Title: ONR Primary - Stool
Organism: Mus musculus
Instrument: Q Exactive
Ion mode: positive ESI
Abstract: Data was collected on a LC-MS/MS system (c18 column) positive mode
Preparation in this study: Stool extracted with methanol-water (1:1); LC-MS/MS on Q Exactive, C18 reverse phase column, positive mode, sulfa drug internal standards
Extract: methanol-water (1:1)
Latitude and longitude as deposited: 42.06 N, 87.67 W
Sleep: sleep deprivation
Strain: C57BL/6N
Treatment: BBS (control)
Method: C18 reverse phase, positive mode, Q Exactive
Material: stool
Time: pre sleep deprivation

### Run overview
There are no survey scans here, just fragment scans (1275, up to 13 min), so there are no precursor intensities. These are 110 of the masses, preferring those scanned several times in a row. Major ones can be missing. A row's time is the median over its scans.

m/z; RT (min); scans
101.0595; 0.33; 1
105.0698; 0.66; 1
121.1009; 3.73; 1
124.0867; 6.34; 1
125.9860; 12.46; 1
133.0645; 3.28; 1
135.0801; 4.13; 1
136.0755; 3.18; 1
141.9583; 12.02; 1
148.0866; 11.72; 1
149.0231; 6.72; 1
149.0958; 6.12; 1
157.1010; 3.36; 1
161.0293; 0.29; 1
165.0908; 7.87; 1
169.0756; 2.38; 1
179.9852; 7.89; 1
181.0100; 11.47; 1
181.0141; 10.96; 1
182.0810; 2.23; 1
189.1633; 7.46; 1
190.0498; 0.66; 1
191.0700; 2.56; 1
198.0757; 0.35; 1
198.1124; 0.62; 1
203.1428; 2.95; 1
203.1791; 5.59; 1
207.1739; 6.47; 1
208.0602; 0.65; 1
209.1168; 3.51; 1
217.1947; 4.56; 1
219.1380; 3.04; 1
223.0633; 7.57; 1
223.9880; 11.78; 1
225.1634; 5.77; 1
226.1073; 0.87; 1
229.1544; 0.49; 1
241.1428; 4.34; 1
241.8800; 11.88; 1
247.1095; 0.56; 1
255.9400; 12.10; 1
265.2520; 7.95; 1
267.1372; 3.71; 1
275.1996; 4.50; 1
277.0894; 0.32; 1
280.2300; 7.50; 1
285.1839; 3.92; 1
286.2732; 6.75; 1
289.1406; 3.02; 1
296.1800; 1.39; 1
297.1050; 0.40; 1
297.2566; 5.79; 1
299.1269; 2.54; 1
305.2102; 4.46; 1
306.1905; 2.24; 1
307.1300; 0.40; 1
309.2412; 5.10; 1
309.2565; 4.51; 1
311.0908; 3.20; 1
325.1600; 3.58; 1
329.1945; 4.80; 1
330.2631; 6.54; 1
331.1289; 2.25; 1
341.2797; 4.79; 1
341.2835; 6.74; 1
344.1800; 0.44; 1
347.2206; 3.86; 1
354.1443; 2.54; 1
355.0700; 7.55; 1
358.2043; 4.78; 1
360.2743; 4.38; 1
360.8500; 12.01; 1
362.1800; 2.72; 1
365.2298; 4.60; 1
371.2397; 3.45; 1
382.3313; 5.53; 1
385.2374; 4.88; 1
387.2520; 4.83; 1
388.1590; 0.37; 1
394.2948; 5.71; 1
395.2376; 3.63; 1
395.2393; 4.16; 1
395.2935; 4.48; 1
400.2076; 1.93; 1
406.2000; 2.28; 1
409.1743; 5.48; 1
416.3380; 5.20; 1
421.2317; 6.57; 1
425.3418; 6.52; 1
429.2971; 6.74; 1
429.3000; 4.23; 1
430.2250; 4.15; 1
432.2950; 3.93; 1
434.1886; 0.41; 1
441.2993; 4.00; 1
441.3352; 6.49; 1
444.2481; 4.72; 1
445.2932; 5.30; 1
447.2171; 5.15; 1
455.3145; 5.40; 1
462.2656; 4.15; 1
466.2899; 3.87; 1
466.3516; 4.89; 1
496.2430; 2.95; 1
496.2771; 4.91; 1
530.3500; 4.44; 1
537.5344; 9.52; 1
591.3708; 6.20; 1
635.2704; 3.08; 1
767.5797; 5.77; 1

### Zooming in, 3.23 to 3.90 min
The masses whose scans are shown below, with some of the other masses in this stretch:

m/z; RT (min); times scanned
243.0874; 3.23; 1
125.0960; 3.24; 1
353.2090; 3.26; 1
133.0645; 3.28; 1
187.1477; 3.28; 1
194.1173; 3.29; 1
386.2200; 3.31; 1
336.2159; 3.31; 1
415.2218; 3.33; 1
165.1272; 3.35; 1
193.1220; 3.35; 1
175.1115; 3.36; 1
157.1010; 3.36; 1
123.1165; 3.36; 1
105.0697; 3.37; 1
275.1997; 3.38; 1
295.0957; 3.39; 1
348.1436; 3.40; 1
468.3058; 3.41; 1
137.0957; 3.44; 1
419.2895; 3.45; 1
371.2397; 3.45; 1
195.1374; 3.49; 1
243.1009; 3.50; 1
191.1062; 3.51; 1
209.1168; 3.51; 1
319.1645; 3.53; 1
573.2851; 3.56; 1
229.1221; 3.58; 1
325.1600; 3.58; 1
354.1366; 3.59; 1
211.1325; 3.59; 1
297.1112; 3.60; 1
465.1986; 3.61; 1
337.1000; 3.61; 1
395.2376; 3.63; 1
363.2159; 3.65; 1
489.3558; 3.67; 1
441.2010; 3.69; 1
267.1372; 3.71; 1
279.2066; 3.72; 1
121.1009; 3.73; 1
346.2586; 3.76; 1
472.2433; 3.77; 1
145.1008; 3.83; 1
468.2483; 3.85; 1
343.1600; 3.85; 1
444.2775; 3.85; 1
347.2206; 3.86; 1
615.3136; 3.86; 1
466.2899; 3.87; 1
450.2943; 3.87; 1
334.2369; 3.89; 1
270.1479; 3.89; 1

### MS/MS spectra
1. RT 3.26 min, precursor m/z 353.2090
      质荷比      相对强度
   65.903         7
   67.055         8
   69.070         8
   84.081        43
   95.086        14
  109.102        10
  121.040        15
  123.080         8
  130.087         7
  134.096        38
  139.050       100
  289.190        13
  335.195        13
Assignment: Low-mass fragments fit 139.050 C6H7N2O2+, 134.096 C9H12N+, 130.087 C6H12NO2+, 109.102 C8H13+, 95.086 C7H11+, 84.081 C5H10N+, 69.070 C5H9+, 67.055 C5H7+. Commonly read as 84.081 (lysine or pipecolate immonium), though other structures fit. No confident formula. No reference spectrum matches.

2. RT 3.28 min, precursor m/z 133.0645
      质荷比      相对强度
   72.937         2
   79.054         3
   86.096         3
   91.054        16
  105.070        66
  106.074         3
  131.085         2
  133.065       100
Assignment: Composition C9H9O+; not identified further.
Annotated peaks:
- 133.065 C9H9O+ (precursor)
- 105.070 C8H9+
- 91.054 C7H7+
- 79.054 C6H7+

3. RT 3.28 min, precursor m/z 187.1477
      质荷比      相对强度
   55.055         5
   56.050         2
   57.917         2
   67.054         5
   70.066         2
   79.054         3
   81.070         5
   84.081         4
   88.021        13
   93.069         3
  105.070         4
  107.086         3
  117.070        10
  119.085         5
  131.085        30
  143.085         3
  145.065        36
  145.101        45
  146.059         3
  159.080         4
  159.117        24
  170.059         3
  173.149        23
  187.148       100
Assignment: Composition C14H19+; not identified further.
Annotated peaks:
- 187.148 C14H19+ (precursor)
- 159.117 C12H15+
- 145.101 C11H13+
- 143.085 C11H11+
- 131.085 C10H11+
- 119.085 C9H11+
- 117.070 C9H9+
- 107.086 C8H11+
- 105.070 C8H9+
- 93.069 C7H9+
- 81.070 C6H9+
- 79.054 C6H7+
- 67.054 C5H7+
- 55.055 C4H7+

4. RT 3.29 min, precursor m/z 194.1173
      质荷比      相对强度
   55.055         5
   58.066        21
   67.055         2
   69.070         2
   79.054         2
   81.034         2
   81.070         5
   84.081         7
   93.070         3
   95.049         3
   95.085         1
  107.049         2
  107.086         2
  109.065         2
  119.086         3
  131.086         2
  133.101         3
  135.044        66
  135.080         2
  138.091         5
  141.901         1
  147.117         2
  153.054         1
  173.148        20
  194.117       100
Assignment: Composition C11H16NO2+; not identified further.
Annotated peaks:
- 194.117 C11H16NO2+ (precursor)
- 138.091 C8H12NO+
- 135.044 C8H7O2+
- 133.101 C10H13+
- 119.086 C9H11+
- 93.070 C7H9+
- 84.081 C5H10N+
- 81.070 C6H9+
- 58.066 C3H8N+
- 55.055 C4H7+

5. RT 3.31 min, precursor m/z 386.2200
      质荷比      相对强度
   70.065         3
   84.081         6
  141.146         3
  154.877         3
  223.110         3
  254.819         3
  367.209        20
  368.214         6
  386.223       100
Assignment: Low-mass fragments fit 84.081 C5H10N+, 70.065 C4H8N+. Commonly read as 84.081 (lysine or pipecolate immonium), 70.065 (proline immonium), though other structures fit. No confident formula. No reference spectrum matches.

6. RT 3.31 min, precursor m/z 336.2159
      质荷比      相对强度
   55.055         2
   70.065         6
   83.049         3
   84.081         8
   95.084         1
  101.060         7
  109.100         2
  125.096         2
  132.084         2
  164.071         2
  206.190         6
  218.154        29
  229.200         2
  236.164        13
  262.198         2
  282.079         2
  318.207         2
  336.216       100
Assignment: Composition C19H30NO4+; not identified further.
Annotated peaks:
- 336.216 C19H30NO4+ (precursor)
- 318.207 C19H28NO3+
- 236.164 C14H22NO2+
- 218.154 C14H20NO+
- 206.190 C14H24N+
- 164.071 C9H10NO2+
- 125.096 C8H13O+
- 109.100 C8H13+
- 101.060 C5H9O2+
- 84.081 C5H10N+
- 83.049 C5H7O+
- 70.065 C4H8N+
- 55.055 C4H7+

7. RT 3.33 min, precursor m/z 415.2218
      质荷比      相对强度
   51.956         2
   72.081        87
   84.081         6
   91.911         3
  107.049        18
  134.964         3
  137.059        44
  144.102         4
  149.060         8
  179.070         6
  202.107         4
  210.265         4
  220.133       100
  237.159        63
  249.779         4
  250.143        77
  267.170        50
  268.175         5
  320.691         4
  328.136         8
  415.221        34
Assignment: Ion C23H31N2O5+, likely [M+H]+ of C23H30N2O5; structure open.
Annotated peaks:
- 415.221 C23H31N2O5+ (precursor)
- 267.170 C14H23N2O3+
- 250.143 C14H20NO3+
- 237.159 C13H21N2O2+
- 220.133 C13H18NO2+
- 179.070 C10H11O3+
- 149.060 C9H9O2+
- 144.102 C7H14NO2+
- 137.059 C8H9O2+
- 107.049 C7H7O+
- 84.081 C5H10N+
- 72.081 C4H10N+
Ranked candidates for C23H30N2O5 [M+H]+:
- COc1cc(CCC(=O)NCCCCNC(=O)CCc2ccc(O)cc2)ccc1O (in silico): 20%
- not listed: 80%

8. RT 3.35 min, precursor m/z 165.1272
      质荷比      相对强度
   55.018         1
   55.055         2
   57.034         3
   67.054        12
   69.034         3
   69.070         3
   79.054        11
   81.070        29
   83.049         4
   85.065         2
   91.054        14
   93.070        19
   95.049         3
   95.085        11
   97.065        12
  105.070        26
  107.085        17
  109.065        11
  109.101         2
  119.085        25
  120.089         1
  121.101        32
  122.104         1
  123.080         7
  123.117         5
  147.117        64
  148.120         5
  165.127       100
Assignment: Composition C11H17O+; not identified further. Likely class: Organooxygen compounds. Possibly formed in the source.
Annotated peaks:
- 165.127 C11H17O+ (precursor)
- 147.117 C11H15+
- 123.117 C9H15+
- 123.080 C8H11O+
- 121.101 C9H13+
- 119.085 C9H11+
- 109.065 C7H9O+
- 107.085 C8H11+
- 105.070 C8H9+
- 97.065 C6H9O+
- 95.085 C7H11+
- 95.049 C6H7O+
- 93.070 C7H9+
- 91.054 C7H7+
- 83.049 C5H7O+
- 81.070 C6H9+
- 79.054 C6H7+
- 69.070 C5H9+
- 67.054 C5H7+
- 57.034 C3H5O+

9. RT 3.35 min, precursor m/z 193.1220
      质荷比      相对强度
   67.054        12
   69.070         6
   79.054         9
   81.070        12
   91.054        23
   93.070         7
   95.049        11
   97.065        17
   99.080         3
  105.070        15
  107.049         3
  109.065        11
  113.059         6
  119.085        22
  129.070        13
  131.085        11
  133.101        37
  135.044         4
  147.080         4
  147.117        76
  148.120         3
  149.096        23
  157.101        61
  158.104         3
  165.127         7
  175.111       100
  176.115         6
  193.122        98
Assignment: Composition C12H17O2+; not identified further.
Annotated peaks:
- 193.122 C12H17O2+ (precursor)
- 175.111 C12H15O+
- 165.127 C11H17O+
- 157.101 C12H13+
- 149.096 C10H13O+
- 147.117 C11H15+
- 147.080 C10H11O+
- 135.044 C8H7O2+
- 133.101 C10H13+
- 131.085 C10H11+
- 129.070 C10H9+
- 119.085 C9H11+
- 113.059 C6H9O2+
- 109.065 C7H9O+
- 105.070 C8H9+
- 97.065 C6H9O+
- 95.049 C6H7O+
- 93.070 C7H9+
- 91.054 C7H7+
- 81.070 C6H9+
- 79.054 C6H7+
- 69.070 C5H9+
- 67.054 C5H7+

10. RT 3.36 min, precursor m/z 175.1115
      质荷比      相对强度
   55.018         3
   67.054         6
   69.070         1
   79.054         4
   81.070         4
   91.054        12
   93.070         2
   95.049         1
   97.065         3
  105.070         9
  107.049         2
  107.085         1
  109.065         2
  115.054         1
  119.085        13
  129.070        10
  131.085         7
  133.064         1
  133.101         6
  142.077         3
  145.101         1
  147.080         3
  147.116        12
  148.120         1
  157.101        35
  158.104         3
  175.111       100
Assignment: Composition C12H15O+; not identified further. Possibly formed in the source.
Annotated peaks:
- 175.111 C12H15O+ (precursor)
- 157.101 C12H13+
- 147.116 C11H15+
- 147.080 C10H11O+
- 133.101 C10H13+
- 133.064 C9H9O+
- 131.085 C10H11+
- 129.070 C10H9+
- 119.085 C9H11+
- 109.065 C7H9O+
- 107.049 C7H7O+
- 105.070 C8H9+
- 97.065 C6H9O+
- 93.070 C7H9+
- 91.054 C7H7+
- 81.070 C6H9+
- 79.054 C6H7+
- 67.054 C5H7+
- 55.018 C3H3O+

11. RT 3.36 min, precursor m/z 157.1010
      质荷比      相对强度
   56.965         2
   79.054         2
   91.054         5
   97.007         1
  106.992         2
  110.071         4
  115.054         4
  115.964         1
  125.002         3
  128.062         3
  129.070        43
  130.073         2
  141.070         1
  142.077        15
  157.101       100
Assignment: Composition C12H13+; not identified further.
Annotated peaks:
- 157.101 C12H13+ (precursor)
- 142.077 C11H10+•
- 129.070 C10H9+
- 115.054 C9H7+
- 91.054 C7H7+
- 79.054 C6H7+

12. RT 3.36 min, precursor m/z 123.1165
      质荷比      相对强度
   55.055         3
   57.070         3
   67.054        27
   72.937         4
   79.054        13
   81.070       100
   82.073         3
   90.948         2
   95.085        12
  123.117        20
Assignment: Composition C9H15+; not identified further. Possibly formed in the source.
Annotated peaks:
- 123.117 C9H15+ (precursor)
- 95.085 C7H11+
- 81.070 C6H9+
- 79.054 C6H7+
- 67.054 C5H7+

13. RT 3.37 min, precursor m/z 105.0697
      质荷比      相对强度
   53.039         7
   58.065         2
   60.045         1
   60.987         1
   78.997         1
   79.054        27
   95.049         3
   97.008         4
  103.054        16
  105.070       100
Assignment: Composition C8H9+; not identified further.
Annotated peaks:
- 105.070 C8H9+ (precursor)
- 79.054 C6H7+
- 53.039 C4H5+

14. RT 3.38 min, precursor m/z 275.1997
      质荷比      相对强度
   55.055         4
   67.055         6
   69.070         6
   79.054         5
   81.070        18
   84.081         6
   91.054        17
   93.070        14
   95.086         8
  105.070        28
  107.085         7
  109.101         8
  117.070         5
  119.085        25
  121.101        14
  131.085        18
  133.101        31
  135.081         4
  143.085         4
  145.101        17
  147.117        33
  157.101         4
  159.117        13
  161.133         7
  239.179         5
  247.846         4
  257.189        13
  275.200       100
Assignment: The ion is best explained as C18H27O2+.
Annotated peaks:
- 275.200 C18H27O2+ (precursor)
- 257.189 C18H25O+
- 239.179 C18H23+
- 161.133 C12H17+
- 159.117 C12H15+
- 157.101 C12H13+
- 147.117 C11H15+
- 145.101 C11H13+
- 143.085 C11H11+
- 135.081 C9H11O+
- 133.101 C10H13+
- 131.085 C10H11+
- 121.101 C9H13+
- 119.085 C9H11+
- 117.070 C9H9+
- 109.101 C8H13+
- 107.085 C8H11+
- 105.070 C8H9+
- 95.086 C7H11+
- 93.070 C7H9+
- 91.054 C7H7+
- 81.070 C6H9+
- 79.054 C6H7+
- 69.070 C5H9+
- 67.055 C5H7+
- 55.055 C4H7+

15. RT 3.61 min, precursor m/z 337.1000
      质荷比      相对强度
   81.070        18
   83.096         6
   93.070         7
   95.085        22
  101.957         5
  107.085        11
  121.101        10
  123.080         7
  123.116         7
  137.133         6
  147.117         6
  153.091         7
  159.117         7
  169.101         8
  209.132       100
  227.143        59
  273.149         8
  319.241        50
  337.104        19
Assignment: Low-mass fragments fit 169.101 C13H13+, 123.116 C9H15+, 121.101 C9H13+, 107.085 C8H11+, 95.085 C7H11+, 93.070 C7H9+, 81.070 C6H9+. No confident formula. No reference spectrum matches.

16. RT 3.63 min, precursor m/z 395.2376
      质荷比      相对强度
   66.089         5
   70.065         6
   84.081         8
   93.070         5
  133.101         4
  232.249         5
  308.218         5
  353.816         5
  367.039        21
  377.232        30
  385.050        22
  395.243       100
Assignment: Low-mass fragments fit 133.101 C10H13+, 93.070 C7H9+, 84.081 C5H10N+, 70.065 C4H8N+. Commonly read as 84.081 (lysine or pipecolate immonium), 70.065 (proline immonium), though other structures fit. No confident formula. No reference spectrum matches.

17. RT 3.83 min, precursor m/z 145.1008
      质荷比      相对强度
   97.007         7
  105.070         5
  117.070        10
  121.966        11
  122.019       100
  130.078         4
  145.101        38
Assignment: Composition C11H13+; not identified further. This scan alone may not settle the call. Much of the strong signal is not assigned to this ion.

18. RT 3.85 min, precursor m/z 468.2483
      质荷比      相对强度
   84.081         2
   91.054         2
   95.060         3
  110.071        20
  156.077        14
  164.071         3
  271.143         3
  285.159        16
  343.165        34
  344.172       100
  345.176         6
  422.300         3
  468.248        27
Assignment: Formula candidates: C26H34N3O5+, score 0.58. Top candidate: [M+H]+ of C26H33N3O5. Under C26H34N3O5+: peaks explained: 343.165 C19H23N2O4+, 285.159 C17H21N2O2+, 156.077 C6H10N3O2+, 110.071 C5H8N3+. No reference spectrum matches.

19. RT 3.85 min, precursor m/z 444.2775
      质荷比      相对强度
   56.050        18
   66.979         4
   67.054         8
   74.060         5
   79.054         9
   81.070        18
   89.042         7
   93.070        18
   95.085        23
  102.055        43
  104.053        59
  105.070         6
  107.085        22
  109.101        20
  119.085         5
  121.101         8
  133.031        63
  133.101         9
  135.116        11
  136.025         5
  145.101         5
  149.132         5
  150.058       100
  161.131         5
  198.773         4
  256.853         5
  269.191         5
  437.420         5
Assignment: Formula candidates: C23H42NO5S+, score 0.77. Under C23H42NO5S+: peaks explained: 150.058 C5H12NO2S+, 149.132 C11H17+, 145.101 C11H13+, 136.025 C3H6NO5+, 135.116 C10H15+, 133.101 C10H13+, 133.031 C5H9O2S+, 121.101 C9H13+, 119.085 C9H11+, 109.101 C8H13+, 107.085 C8H11+, 105.070 C8H9+, 104.053 C4H10NS+, 102.055 C4H8NO2+, 95.085 C7H11+, 93.070 C7H9+, 89.042 C4H9S+, 81.070 C6H9+, 79.054 C6H7+, 74.060 C3H8NO+, 67.054 C5H7+, 56.050 C3H6N+. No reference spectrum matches.

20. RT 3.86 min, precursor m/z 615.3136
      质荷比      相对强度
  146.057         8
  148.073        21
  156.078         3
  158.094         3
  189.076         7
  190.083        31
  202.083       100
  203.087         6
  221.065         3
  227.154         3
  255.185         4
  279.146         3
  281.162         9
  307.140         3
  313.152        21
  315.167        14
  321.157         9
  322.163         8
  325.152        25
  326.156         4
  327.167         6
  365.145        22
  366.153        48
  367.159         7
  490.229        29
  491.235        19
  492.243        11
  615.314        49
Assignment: [M+Na]+ of C33H44N4O6; best candidate, uncertain: Urobilinogen, CCC1=C(C)C(Cc2[nH]c(Cc3[nH]c(CC4NC(=O)C(C)=C4CC)c(C)c3CCC(=O)O)c(CCC(=O)O)c2C)NC1=O.
Annotated peaks:
- 615.314 C33H44N4NaO6+ (precursor)
- 490.229 C26H33N3NaO5+
- 281.162 C16H22N2NaO+
- 202.083 C10H13NNaO2+
- 190.083 C9H13NNaO2+
- 189.076 C8H13O5+
- 148.073 C7H11NNaO+
- 146.057 C7H9NNaO+
Ranked candidates for C33H44N4O6 [M+Na]+:
- Urobilinogen, CCC1=C(C)C(Cc2[nH]c(Cc3[nH]c(CC4NC(=O)C(C)=C4CC)c(C)c3CCC(=O)O)c(CCC(=O)O)c2C)NC1=O: 64%
- CCC1=C(C)C(Cc2[nH]c(Cc3[nH]c(CC4NC(=O)C(CC)=C4C)c(C)c3CCC(=O)O)c(CCC(=O)O)c2C)NC1=O: 4%
- not listed: 32%

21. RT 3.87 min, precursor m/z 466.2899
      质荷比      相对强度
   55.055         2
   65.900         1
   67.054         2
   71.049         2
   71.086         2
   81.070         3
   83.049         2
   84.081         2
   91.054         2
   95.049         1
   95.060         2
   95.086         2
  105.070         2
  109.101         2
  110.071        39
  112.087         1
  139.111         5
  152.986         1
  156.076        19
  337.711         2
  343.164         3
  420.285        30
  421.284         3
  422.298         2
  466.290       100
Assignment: Tentative composition C24H40N3O6+.
Annotated peaks:
- 466.290 C24H40N3O6+ (precursor)
- 420.285 C23H38N3O4+
- 156.076 C6H10N3O2+
- 139.111 C9H15O+
- 110.071 C5H8N3+
- 109.101 C8H13+
- 105.070 C8H9+
- 95.086 C7H11+
- 95.060 C5H7N2+
- 84.081 C5H10N+
- 83.049 C5H7O+
- 81.070 C6H9+
- 71.086 C5H11+
- 67.054 C5H7+
- 55.055 C4H7+

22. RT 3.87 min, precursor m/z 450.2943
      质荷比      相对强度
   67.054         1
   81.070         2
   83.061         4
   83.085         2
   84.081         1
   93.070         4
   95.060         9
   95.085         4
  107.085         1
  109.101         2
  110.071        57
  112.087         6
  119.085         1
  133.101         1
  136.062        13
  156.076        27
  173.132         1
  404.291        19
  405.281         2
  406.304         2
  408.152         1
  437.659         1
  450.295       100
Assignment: Ion C24H40N3O5+, likely [M+H]+ of C24H39N3O5; structure open. Likely class: Carboxylic acids and derivatives.
Annotated peaks:
- 450.295 C24H40N3O5+ (precursor)
- 404.291 C23H38N3O3+
- 156.076 C6H10N3O2+
- 112.087 C5H10N3+
- 110.071 C5H8N3+
- 95.085 C7H11+
- 95.060 C5H7N2+
- 93.070 C7H9+
- 83.085 C6H11+
- 83.061 C4H7N2+

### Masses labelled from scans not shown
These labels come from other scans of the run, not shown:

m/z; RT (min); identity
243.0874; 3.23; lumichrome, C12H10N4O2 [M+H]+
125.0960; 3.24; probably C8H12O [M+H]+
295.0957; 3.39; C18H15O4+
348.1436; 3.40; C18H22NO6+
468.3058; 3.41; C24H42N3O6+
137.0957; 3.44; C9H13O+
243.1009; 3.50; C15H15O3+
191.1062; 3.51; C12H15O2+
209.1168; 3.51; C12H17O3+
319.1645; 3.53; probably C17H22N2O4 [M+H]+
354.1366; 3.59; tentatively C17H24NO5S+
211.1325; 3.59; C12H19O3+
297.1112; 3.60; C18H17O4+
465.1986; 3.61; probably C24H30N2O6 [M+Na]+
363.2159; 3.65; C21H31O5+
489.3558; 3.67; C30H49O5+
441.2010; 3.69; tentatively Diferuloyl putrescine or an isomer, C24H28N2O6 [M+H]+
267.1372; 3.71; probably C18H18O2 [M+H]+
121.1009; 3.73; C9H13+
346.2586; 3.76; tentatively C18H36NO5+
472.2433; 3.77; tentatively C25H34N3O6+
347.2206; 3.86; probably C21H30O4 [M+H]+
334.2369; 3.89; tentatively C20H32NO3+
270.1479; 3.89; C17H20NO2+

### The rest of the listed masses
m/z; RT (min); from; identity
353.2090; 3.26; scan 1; unknown
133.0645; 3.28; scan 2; C9H9O+
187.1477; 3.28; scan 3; C14H19+
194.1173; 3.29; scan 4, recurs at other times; C11H16NO2+ (perhaps background, or a peak's tail)
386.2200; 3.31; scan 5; unknown
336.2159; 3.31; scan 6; C19H30NO4+
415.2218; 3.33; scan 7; probably C23H30N2O5 [M+H]+
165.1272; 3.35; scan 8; C11H17O+
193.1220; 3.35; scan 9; C12H17O2+
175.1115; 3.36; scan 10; C12H15O+
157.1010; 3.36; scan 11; C12H13+
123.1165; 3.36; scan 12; C9H15+
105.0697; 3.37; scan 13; C8H9+
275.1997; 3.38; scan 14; C18H27O2+
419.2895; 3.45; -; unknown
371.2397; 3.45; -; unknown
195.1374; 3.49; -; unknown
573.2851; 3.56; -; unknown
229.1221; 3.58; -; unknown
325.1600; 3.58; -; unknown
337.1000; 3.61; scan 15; unknown
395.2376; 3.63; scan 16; unknown
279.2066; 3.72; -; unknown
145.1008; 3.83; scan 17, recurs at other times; probably C11H13+ (the spectrum may be mixed) (perhaps background, or a peak's tail)
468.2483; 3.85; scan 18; unknown
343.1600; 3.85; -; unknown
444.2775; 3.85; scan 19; unknown
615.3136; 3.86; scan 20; tentatively Urobilinogen, C33H44N4O6 [M+Na]+
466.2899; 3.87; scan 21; tentatively C24H40N3O6+
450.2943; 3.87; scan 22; probably C24H39N3O5 [M+H]+